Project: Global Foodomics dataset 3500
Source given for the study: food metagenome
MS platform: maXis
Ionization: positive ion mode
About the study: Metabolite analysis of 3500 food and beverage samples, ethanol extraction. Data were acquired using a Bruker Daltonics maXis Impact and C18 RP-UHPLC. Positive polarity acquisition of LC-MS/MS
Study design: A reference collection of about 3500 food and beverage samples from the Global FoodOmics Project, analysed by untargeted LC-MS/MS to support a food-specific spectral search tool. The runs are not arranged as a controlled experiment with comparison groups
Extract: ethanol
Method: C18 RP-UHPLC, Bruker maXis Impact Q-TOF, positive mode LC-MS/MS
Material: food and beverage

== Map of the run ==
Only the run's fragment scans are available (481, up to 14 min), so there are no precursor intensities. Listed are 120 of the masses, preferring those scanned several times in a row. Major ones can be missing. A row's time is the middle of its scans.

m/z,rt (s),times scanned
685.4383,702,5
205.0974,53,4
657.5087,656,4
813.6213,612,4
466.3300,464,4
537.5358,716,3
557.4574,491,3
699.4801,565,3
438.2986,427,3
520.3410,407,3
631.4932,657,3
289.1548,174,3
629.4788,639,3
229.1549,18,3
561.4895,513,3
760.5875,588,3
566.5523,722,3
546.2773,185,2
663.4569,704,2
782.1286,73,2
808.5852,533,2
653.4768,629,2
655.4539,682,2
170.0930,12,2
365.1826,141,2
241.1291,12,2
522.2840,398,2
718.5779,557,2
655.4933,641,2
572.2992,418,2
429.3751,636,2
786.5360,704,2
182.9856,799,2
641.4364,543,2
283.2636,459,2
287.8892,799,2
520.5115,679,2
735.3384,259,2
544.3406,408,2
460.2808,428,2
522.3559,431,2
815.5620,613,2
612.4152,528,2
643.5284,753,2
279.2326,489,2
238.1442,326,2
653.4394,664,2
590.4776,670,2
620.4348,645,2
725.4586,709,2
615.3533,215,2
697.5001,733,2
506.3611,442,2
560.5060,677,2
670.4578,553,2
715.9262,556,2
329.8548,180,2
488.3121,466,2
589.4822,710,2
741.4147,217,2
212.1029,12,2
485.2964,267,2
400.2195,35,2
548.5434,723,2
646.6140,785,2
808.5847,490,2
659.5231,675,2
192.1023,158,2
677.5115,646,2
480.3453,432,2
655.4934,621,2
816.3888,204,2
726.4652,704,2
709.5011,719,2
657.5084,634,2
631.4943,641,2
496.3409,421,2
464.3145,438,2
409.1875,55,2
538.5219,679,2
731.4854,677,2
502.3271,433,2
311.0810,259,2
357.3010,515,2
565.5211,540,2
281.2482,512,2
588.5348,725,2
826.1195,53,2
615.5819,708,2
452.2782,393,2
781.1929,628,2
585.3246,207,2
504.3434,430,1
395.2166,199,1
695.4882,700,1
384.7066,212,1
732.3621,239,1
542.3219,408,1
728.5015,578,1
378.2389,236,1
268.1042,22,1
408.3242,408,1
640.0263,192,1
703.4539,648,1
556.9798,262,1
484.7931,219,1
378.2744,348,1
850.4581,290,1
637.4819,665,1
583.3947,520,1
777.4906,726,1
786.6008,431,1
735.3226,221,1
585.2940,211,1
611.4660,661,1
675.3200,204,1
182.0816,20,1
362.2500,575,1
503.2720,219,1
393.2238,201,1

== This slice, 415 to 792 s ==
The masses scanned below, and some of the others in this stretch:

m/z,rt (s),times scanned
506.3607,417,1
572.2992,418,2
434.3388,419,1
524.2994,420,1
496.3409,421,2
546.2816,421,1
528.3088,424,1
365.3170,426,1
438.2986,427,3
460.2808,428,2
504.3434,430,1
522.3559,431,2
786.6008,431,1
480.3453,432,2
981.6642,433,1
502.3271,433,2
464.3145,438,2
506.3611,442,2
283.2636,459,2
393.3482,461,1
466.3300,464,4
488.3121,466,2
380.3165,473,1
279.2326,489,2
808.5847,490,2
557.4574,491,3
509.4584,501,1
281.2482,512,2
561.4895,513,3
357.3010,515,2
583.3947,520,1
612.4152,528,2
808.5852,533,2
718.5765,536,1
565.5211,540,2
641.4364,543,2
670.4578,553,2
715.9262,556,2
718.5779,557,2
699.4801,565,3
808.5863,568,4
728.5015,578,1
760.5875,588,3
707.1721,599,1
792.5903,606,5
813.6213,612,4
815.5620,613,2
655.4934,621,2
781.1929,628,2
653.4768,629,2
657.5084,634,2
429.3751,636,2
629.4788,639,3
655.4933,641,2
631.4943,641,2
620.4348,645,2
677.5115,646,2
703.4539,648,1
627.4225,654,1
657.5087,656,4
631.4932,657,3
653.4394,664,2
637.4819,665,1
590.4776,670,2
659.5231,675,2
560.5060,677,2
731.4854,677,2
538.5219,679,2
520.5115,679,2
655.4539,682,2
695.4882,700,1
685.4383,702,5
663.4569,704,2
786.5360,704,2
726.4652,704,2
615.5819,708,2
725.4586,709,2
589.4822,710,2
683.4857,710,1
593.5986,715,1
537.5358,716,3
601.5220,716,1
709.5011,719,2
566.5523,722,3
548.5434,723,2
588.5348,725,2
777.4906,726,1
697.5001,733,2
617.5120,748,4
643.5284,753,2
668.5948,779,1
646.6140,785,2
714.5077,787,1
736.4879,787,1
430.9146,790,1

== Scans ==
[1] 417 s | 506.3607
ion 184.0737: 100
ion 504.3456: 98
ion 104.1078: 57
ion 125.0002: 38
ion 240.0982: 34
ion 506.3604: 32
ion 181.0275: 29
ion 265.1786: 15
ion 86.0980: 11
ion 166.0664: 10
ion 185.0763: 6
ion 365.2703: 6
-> [M+H]+ of LPC O-18:2, C26H52NO6P.
Peak formulas, by exact mass: 104.1078 C5H14NO+; 125.0002 C2H6O4P+; 166.0664 C12H8N+; 181.0275 C5H10O5P+; 184.0737 C5H15NO4P+; 506.3604 C26H53NO6P+ (precursor)

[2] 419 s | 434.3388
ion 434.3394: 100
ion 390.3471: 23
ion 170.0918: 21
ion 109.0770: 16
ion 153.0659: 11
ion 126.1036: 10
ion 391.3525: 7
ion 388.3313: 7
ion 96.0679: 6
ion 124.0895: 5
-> Ion C25H44N3O3+, likely [M+H]+ of C25H43N3O3; structure open.

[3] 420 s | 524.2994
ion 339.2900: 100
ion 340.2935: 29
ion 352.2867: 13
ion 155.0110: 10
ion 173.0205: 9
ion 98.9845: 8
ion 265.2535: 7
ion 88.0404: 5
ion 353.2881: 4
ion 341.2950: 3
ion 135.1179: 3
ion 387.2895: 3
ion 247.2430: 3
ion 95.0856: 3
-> Tentative: LPS 18:1 (C24H46NO9P, [M+H]+). Compound class: lysophosphatidylserine.
Peak formulas, by exact mass: 88.0404 C3H6NO2+; 98.9845 H4O4P+; 155.0110 C3H8O5P+; 265.2535 C18H33O+; 339.2900 C21H39O3+; 352.2867 C21H38NO3+

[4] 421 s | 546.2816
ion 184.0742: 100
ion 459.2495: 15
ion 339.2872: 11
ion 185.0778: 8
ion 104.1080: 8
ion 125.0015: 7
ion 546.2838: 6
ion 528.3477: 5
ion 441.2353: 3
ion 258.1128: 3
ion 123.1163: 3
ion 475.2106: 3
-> Elutes with scan 3, and the two masses fit one molecule, C24H46NO9P, as [M+H]+ there and [M+Na]+ here. The ion is then C24H46NNaO9P+.
Peak formulas, by exact mass: 104.1080 C5H14NO+; 339.2872 C19H40NaO3+; 459.2495 C21H41NaO7P+; 546.2838 C24H46NNaO9P+ (precursor)

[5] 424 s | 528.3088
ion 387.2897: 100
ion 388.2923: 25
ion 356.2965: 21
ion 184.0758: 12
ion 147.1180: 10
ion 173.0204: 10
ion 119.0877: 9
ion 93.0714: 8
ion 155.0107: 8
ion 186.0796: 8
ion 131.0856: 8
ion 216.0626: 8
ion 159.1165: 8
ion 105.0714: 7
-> The ion is C27H47NO7P+. Likely class: Glycerophospholipids.
Peak formulas, by exact mass: 131.0856 C10H11+; 147.1180 C11H15+; 155.0107 C3H8O5P+; 184.0758 C12H10NO+; 356.2965 C24H38NO+; 387.2897 C25H39O3+

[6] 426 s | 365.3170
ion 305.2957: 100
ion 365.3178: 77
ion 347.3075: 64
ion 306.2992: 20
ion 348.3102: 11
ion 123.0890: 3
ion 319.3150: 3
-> Ion C22H41N2O2+, likely [M+H]+ of C22H40N2O2; structure open.
Peak formulas, by exact mass: 305.2957 C20H37N2+; 347.3075 C22H39N2O+; 365.3178 C22H41N2O2+ (precursor)

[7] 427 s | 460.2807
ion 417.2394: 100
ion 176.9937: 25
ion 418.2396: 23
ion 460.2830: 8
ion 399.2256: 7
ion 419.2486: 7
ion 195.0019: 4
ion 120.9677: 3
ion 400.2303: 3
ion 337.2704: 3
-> [M+Na]+ of LPE O-16:1, C21H44NO6P. Another ion of the same compound would help confirm this.
Peak formulas, by exact mass: 176.9937 C3H7NaO5P+; 417.2394 C19H39NaO6P+; 460.2830 C21H44NNaO6P+ (precursor)

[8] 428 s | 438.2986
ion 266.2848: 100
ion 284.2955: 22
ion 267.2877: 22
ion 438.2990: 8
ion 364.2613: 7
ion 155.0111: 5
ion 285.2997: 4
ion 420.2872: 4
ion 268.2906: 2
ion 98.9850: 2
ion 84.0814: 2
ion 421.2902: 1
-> Appears at about the same time as scan 7, and together they fit one molecule, C21H44NO6P, as [M+Na]+ there and [M+H]+ here. Lipid LPE O-16:1 (C21H44NO6P, [M+H]+), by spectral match. The chain is known only by its carbons and double bonds. Compound class: ether lysophosphatidylethanolamine.
Peak formulas, by exact mass: 84.0814 C5H10N+; 98.9850 H4O4P+; 155.0111 C3H8O5P+; 266.2848 C18H36N+; 284.2955 C18H38NO+; 364.2613 C18H39NO4P+; 438.2990 C21H45NO6P+ (precursor)

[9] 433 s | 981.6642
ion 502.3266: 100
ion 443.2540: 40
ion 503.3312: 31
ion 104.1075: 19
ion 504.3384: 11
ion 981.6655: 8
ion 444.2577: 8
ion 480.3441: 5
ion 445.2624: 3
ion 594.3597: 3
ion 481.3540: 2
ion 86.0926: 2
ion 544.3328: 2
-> Probably LPC O-16:1, C24H50NO6P, as [2M+Na]+. Another ion of the same compound would help confirm this.
Peak formulas, by exact mass: 104.1075 C5H14NO+; 981.6655 C48H100N2NaO12P2+ (precursor)

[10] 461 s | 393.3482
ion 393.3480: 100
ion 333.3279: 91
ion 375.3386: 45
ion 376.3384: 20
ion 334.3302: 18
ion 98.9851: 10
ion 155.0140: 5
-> Best ion formula, uncertain: C24H45N2O2+.
Peak formulas, by exact mass: 333.3279 C22H41N2+; 375.3386 C24H43N2O+; 393.3480 C24H45N2O2+ (precursor)

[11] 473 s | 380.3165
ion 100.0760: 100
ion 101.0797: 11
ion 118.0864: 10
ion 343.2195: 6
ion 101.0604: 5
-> Probably FA 18:2 amide of valine, C23H41NO3, as [M+H]+.
Peak formulas, by exact mass: 100.0760 C5H10NO+; 101.0604 C5H9O2+; 118.0864 C5H12NO2+

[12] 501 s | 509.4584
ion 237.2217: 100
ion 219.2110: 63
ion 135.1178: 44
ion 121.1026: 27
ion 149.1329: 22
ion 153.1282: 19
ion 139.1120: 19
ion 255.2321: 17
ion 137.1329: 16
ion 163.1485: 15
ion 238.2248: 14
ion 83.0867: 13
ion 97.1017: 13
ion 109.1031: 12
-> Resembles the [M+H]+ spectrum of *OC(CC=CCCCCCCCC(=O)O)CCCCCC with * = one 16:1 acyl chain (m/z 535.4721); the precursor differs by -C2H2. 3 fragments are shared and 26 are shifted. So [M+H]+ of C32H60O4. The formula is firmer than the structure.
Peak formulas, by exact mass: 121.1026 C9H13+; 135.1178 C10H15+; 137.1329 C10H17+; 139.1120 C9H15O+; 149.1329 C11H17+; 153.1282 C10H17O+; 163.1485 C12H19+; 219.2110 C16H27+; 237.2217 C16H29O+; 255.2321 C16H31O2+

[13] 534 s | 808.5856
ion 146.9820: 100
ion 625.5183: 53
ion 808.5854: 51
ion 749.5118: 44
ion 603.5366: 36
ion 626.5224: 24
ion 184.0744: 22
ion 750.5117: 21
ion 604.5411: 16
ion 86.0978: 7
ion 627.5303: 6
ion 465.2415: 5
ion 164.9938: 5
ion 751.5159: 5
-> Ion C44H84NNaO8P+, likely [M+Na]+ of C44H84NO8P; structure open. Likely class: Glycerophospholipids.
Peak formulas, by exact mass: 146.9820 C2H5NaO4P+; 164.9938 C2H7NaO5P+; 465.2415 C23H39NaO6P+; 749.5118 C41H75NaO8P+; 808.5854 C44H84NNaO8P+ (precursor)

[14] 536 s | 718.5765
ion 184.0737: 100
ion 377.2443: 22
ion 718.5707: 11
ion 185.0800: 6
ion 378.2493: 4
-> Probably PC O-32:1, C40H80NO7P, as [M+H]+.
Peak formulas, by exact mass: 184.0737 C5H15NO4P+; 718.5707 C40H81NO7P+ (precursor)

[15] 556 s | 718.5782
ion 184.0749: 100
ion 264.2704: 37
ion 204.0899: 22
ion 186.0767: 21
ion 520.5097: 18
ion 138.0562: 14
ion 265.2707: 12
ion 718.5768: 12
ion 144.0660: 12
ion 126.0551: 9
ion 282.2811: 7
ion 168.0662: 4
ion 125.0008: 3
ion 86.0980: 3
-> [M+H]+ of PC O-32:1, C40H80NO7P (rule-based lipid annotation).
Peak formulas, by exact mass: 126.0551 C6H8NO2+; 138.0562 C7H8NO2+; 144.0660 C6H10NO3+; 184.0749 C5H15NO4P+; 264.2704 C18H34N+; 282.2811 C18H36NO+; 520.5097 C34H66NO2+

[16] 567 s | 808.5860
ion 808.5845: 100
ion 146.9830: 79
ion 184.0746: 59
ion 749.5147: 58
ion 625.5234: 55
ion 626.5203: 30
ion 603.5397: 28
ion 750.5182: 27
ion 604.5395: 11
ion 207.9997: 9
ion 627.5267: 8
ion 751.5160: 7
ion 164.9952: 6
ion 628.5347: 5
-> The ion is C44H84NNaO8P+. Likely class: Glycerophospholipids.
Peak formulas, by exact mass: 146.9830 C2H5NaO4P+; 207.9997 C3H8NNaO6P+; 625.5234 C41H69O4+; 749.5147 C41H75NaO8P+; 808.5845 C44H84NNaO8P+ (precursor)

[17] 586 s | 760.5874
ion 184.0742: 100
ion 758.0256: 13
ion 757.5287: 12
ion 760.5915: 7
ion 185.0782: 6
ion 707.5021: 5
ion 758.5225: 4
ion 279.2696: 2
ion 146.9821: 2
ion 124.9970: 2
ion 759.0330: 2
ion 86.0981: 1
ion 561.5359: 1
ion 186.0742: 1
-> [M+H]+ of PC 34:1, C42H82NO8P.
Peak formulas, by exact mass: 184.0742 C5H15NO4P+; 760.5915 C42H83NO8P+ (precursor)

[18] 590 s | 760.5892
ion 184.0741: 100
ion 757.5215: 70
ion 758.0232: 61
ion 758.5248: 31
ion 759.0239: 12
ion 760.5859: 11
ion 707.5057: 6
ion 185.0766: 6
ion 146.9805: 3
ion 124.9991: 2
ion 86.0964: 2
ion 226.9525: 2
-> [M+H]+ of PC 34:1, C42H82NO8P. Much of the strong signal is not assigned to this ion.

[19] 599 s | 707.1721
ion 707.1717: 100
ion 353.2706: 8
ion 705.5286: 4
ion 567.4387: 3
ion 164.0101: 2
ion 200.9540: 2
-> Reads as siloxane background ion. This scan alone may not settle the call.

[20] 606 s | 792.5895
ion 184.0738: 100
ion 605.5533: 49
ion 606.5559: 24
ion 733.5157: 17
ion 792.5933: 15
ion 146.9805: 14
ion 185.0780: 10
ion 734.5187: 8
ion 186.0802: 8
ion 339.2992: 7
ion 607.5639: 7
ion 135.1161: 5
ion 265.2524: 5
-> Precursor loses C3H9N to 733.5157. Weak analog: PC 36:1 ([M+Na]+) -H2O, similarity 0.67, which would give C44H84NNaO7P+.

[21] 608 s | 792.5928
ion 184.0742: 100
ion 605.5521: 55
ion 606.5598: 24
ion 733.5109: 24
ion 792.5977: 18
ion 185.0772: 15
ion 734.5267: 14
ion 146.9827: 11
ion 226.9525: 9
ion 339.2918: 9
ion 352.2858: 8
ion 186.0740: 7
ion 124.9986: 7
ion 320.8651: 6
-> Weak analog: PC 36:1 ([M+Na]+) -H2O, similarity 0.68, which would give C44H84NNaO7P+.

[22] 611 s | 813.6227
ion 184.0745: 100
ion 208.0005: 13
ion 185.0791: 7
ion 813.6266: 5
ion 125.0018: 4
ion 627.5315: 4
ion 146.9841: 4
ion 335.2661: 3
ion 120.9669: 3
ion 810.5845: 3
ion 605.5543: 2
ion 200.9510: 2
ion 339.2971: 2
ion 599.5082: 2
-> Probably PC 38:3, C46H86NO8P, as [M+H]+. What was isolated is the M+1 isotope of that ion.

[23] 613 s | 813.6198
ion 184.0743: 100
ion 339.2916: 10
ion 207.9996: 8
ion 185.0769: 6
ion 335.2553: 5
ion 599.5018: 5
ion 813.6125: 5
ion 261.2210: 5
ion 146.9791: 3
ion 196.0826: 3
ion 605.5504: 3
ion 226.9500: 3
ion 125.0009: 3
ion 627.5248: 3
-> Probably PC 38:3, C46H86NO8P, as [M+H]+. What was isolated is the M+1 isotope of that ion.

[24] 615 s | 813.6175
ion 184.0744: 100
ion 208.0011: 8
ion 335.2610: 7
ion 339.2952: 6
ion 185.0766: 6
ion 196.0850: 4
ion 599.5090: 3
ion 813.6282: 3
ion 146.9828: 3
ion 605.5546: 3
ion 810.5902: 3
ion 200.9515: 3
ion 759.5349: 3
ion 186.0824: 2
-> Probably PC 38:3, C46H86NO8P, as [M+H]+. What was isolated is the M+1 isotope of that ion.

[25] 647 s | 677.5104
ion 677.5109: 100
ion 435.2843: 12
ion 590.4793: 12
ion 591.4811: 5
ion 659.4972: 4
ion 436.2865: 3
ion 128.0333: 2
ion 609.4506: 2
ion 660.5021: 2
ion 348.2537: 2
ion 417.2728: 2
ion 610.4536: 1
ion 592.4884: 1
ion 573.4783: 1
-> Ion C37H70N2NaO7+, likely [M+Na]+ of C37H70N2O7; structure open. Likely class: Carboxylic acids and derivatives.
Peak formulas, by exact mass: 128.0333 C3H7NNaO3+; 417.2728 C22H38N2NaO4+; 435.2843 C22H40N2NaO5+; 659.4972 C37H68N2NaO6+; 677.5109 C37H70N2NaO7+ (precursor)
Candidates for C37H70N2O7 [M+Na]+, with the chance of each: CC(C)CCCCCCCCCCCC(=O)OC(CCCCCCCCCCCC(C)C)CC(=O)NCC(=O)NC(CO)C(=O)O (48%); NAGlySer 15:0/17:0, CCCCCCCCCCCCCCC(=O)OC(CCCCCCCC)CCCCCCCC(=O)NCC(=O)NC(CO)C(=O)O (7%); CCCC(C)CCCCCCCCCC(CC(=O)NCC(=O)NC(CO)C(=O)O)OC(=O)CCCCCCCCCCCC(C)C (5%); not listed (40%)

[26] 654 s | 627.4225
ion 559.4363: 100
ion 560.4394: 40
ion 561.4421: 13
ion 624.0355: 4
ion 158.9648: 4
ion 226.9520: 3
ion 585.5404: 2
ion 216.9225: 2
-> Best ion formula, uncertain: C36H60NaO7+. This scan alone may not settle the call.

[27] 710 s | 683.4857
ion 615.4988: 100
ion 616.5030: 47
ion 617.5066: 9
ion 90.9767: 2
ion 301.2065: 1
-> Formula candidates: C39H72O5PS+, score 0.09.

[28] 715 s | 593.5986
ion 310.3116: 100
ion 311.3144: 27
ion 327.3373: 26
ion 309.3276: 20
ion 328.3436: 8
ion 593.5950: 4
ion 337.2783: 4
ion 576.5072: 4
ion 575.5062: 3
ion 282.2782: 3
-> [M+H]+ of C38H76N2O2; probably CCCCCCCCCCCCCCCCCC(=O)NCCNC(=O)CCCCCCCCCCCCCCCCC or a near isomer.
Peak formulas, by exact mass: 309.3276 C20H41N2+; 310.3116 C20H40NO+; 327.3373 C20H43N2O+; 593.5950 C38H77N2O2+ (precursor)

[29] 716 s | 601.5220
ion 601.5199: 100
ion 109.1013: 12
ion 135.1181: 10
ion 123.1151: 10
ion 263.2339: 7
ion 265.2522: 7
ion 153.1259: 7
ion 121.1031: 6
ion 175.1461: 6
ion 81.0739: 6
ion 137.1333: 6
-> The ion is C39H69O4+. This scan alone may not settle the call.

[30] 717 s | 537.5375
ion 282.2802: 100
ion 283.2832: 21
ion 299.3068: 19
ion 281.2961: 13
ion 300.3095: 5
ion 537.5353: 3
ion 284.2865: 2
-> Tentatively N-[2-(hexadecanoylamino)ethyl]hexadecanamide, CCCCCCCCCCCCCCCC(=O)NCCNC(=O)CCCCCCCCCCCCCCC or a related isomer (C34H68N2O2, [M+H]+). Likely class: Fatty Acyls.
Peak formulas, by exact mass: 281.2961 C18H37N2+; 282.2802 C18H36NO+; 299.3068 C18H39N2O+; 537.5353 C34H69N2O2+ (precursor)

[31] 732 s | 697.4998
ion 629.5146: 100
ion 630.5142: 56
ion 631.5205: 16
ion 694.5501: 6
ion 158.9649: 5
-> Reads as inorganic or metal-containing ion.

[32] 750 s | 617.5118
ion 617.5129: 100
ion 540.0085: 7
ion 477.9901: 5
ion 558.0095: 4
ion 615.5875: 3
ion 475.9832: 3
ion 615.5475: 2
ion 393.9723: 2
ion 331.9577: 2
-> Reads as inorganic or metal-containing ion. This scan alone may not settle the call.

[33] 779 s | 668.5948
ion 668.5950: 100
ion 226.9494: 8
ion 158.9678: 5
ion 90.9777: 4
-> Reads as inorganic or metal-containing ion.

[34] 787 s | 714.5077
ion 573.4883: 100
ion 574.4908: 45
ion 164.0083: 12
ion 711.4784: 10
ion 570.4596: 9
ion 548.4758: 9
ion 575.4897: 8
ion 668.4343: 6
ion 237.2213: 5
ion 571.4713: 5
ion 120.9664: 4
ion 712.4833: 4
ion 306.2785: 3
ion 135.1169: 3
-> [M+H]+ of PE 34:3, C39H72NO8P (rule-based lipid annotation). Sum composition; the individual chains are not resolved.
Peak formulas, by exact mass: 573.4883 C37H65O4+

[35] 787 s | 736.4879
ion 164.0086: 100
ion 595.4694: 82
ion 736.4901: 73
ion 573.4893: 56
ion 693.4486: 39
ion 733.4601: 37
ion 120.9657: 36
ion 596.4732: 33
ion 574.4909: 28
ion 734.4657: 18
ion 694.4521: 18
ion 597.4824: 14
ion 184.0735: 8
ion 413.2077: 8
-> Appears at about the same time as scan 34, and together they fit one molecule, C39H72NO8P, as [M+H]+ there and [M+Na]+ here. So this ion is probably C39H72NNaO8P+.
Peak formulas, by exact mass: 164.0086 C2H8NNaO4P+; 413.2077 C19H35NaO6P+; 693.4486 C37H67NaO8P+; 736.4901 C39H72NNaO8P+ (precursor)

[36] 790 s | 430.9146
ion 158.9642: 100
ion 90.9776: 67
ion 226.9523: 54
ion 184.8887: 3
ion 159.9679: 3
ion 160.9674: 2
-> Reads as salt cluster ion.

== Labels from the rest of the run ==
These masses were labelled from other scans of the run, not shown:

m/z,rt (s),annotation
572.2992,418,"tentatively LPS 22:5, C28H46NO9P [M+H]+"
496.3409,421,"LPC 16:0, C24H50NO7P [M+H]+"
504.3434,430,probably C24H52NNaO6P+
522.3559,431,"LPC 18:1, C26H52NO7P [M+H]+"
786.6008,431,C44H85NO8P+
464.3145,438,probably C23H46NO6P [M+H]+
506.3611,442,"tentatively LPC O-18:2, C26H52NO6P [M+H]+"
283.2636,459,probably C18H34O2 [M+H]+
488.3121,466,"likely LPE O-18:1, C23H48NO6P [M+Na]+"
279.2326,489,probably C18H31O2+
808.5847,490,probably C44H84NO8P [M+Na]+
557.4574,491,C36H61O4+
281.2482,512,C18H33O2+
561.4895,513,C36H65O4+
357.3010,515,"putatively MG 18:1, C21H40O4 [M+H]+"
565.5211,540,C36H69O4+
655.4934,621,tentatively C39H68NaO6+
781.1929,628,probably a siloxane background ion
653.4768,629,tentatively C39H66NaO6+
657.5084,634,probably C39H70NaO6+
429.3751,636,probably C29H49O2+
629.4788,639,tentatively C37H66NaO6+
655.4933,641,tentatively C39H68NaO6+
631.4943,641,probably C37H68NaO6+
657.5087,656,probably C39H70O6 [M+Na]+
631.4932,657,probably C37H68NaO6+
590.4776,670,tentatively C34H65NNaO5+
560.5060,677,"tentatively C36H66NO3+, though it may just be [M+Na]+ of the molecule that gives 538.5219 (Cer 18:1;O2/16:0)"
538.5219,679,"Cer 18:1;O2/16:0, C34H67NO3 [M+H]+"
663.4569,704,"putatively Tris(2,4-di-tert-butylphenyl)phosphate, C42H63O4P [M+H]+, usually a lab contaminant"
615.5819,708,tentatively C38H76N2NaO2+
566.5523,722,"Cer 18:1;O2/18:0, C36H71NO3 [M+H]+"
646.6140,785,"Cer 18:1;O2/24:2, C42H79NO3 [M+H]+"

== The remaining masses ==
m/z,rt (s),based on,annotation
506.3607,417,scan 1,"LPC O-18:2, C26H52NO6P [M+H]+"
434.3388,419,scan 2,probably C25H43N3O3 [M+H]+
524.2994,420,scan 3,"tentatively LPS 18:1 or an isomer, C24H46NO9P [M+H]+"
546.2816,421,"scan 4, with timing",probably [M+Na]+ of the molecule that gives 524.2994 (tentatively LPS 18:1 or an isomer)
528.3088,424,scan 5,C27H47NO7P+
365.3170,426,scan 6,probably C22H40N2O2 [M+H]+
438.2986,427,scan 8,"putatively LPE O-16:1, C21H44NO6P [M+H]+"
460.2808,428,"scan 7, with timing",probably [M+Na]+ of the molecule that gives 438.2986 (putatively LPE O-16:1)
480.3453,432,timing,probably [M+H]+ of the molecule that gives 981.6642 (likely LPC O-16:1)
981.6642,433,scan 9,"likely LPC O-16:1, C24H50NO6P [2M+Na]+"
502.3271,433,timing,probably [M+Na]+ of the molecule that gives 981.6642 (likely LPC O-16:1)
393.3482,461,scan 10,tentatively C24H45N2O2+
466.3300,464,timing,probably [M+H]+ of the molecule that gives 488.3121 (likely LPE O-18:1)
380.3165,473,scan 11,"likely FA 18:2 amide of valine, C23H41NO3 [M+H]+"
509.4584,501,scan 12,probably C32H60O4 [M+H]+
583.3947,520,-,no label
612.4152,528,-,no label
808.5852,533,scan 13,probably C44H84NO8P [M+Na]+
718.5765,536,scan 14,"likely PC O-32:1, C40H80NO7P [M+H]+"
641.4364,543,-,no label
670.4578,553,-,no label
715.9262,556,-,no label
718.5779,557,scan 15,"PC O-32:1, C40H80NO7P [M+H]+"
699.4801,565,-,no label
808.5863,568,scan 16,C44H84NNaO8P+
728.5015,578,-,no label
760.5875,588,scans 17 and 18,"PC 34:1, C42H82NO8P [M+H]+"
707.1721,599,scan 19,probably a siloxane background ion
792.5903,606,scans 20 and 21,no label
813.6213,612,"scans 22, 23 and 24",perhaps an isotope peak of C46H87NO8P+
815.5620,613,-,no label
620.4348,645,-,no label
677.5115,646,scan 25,probably C37H70N2O7 [M+Na]+
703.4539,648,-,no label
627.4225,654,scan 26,tentatively C36H60NaO7+
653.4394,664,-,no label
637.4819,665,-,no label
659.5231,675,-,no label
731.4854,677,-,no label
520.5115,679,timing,probably [M+H-H2O]+ of the molecule that gives 538.5219 (Cer 18:1;O2/16:0)
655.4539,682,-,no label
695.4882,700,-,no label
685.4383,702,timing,"probably [M+Na]+ of the molecule that gives 663.4569 (putatively Tris(2,4-di-tert-butylphenyl)phosphate), usually a lab contaminant"
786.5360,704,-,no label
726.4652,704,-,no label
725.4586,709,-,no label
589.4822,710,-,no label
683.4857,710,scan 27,no label
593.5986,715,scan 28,"likely CCCCCCCCCCCCCCCCCC(=O)NCCNC(=O)CCCCCCCCCCCCCCCCC or an isomer, C38H76N2O2 [M+H]+, usually a lab contaminant"
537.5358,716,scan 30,"tentatively N-[2-(hexadecanoylamino)ethyl]hexadecanamide or an isomer, C34H68N2O2 [M+H]+, usually a lab contaminant"
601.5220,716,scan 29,probably C39H69O4+
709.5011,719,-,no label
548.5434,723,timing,probably [M+H-H2O]+ of the molecule that gives 566.5523 (Cer 18:1;O2/18:0)
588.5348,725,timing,probably [M+Na]+ of the molecule that gives 566.5523 (Cer 18:1;O2/18:0)
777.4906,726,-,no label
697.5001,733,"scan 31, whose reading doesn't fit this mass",no label
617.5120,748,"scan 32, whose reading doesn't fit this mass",no label
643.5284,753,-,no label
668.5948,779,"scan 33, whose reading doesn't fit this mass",no label
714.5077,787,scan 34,"PE 34:3, C39H72NO8P [M+H]+"
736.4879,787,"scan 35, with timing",probably [M+Na]+ of the molecule that gives 714.5077 (PE 34:3)
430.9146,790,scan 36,probably a salt cluster ion

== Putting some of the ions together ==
- At 420 s, 2 masses probably come from one molecule, tentatively LPS 18:1 or an isomer (C24H46NO9P): 524.2994 [M+H]+ and 546.2816 [M+Na]+.
- At 427 s, 2 masses probably come from one molecule, putatively LPE O-16:1 (C21H44NO6P): 438.2986 [M+H]+ and 460.2808 [M+Na]+.
- At 433 s, 3 masses probably come from one molecule, likely LPC O-16:1 (C24H50NO6P): 981.6642 [2M+Na]+, 480.3453 [M+H]+ and 502.3271 [M+Na]+.
- At 466 s, 2 masses probably come from one molecule, likely LPE O-18:1 (C23H48NO6P): 488.3121 [M+Na]+ and 466.3300 [M+H]+.
- At 679 s, 2 masses probably come from one molecule, Cer 18:1;O2/16:0 (C34H67NO3): 538.5219 [M+H]+ and 520.5115 [M+H-H2O]+.
- At 704 s, 2 masses probably come from one molecule, putatively Tris(2,4-di-tert-butylphenyl)phosphate (C42H63O4P), usually a lab contaminant: 663.4569 [M+H]+ and 685.4383 [M+Na]+.
- At 722 s, 3 masses probably come from one molecule, Cer 18:1;O2/18:0 (C36H71NO3): 566.5523 [M+H]+, 588.5348 [M+Na]+ and 548.5434 [M+H-H2O]+.
- At 787 s, 2 masses probably come from one molecule, PE 34:3 (C39H72NO8P): 714.5077 [M+H]+ and 736.4879 [M+Na]+.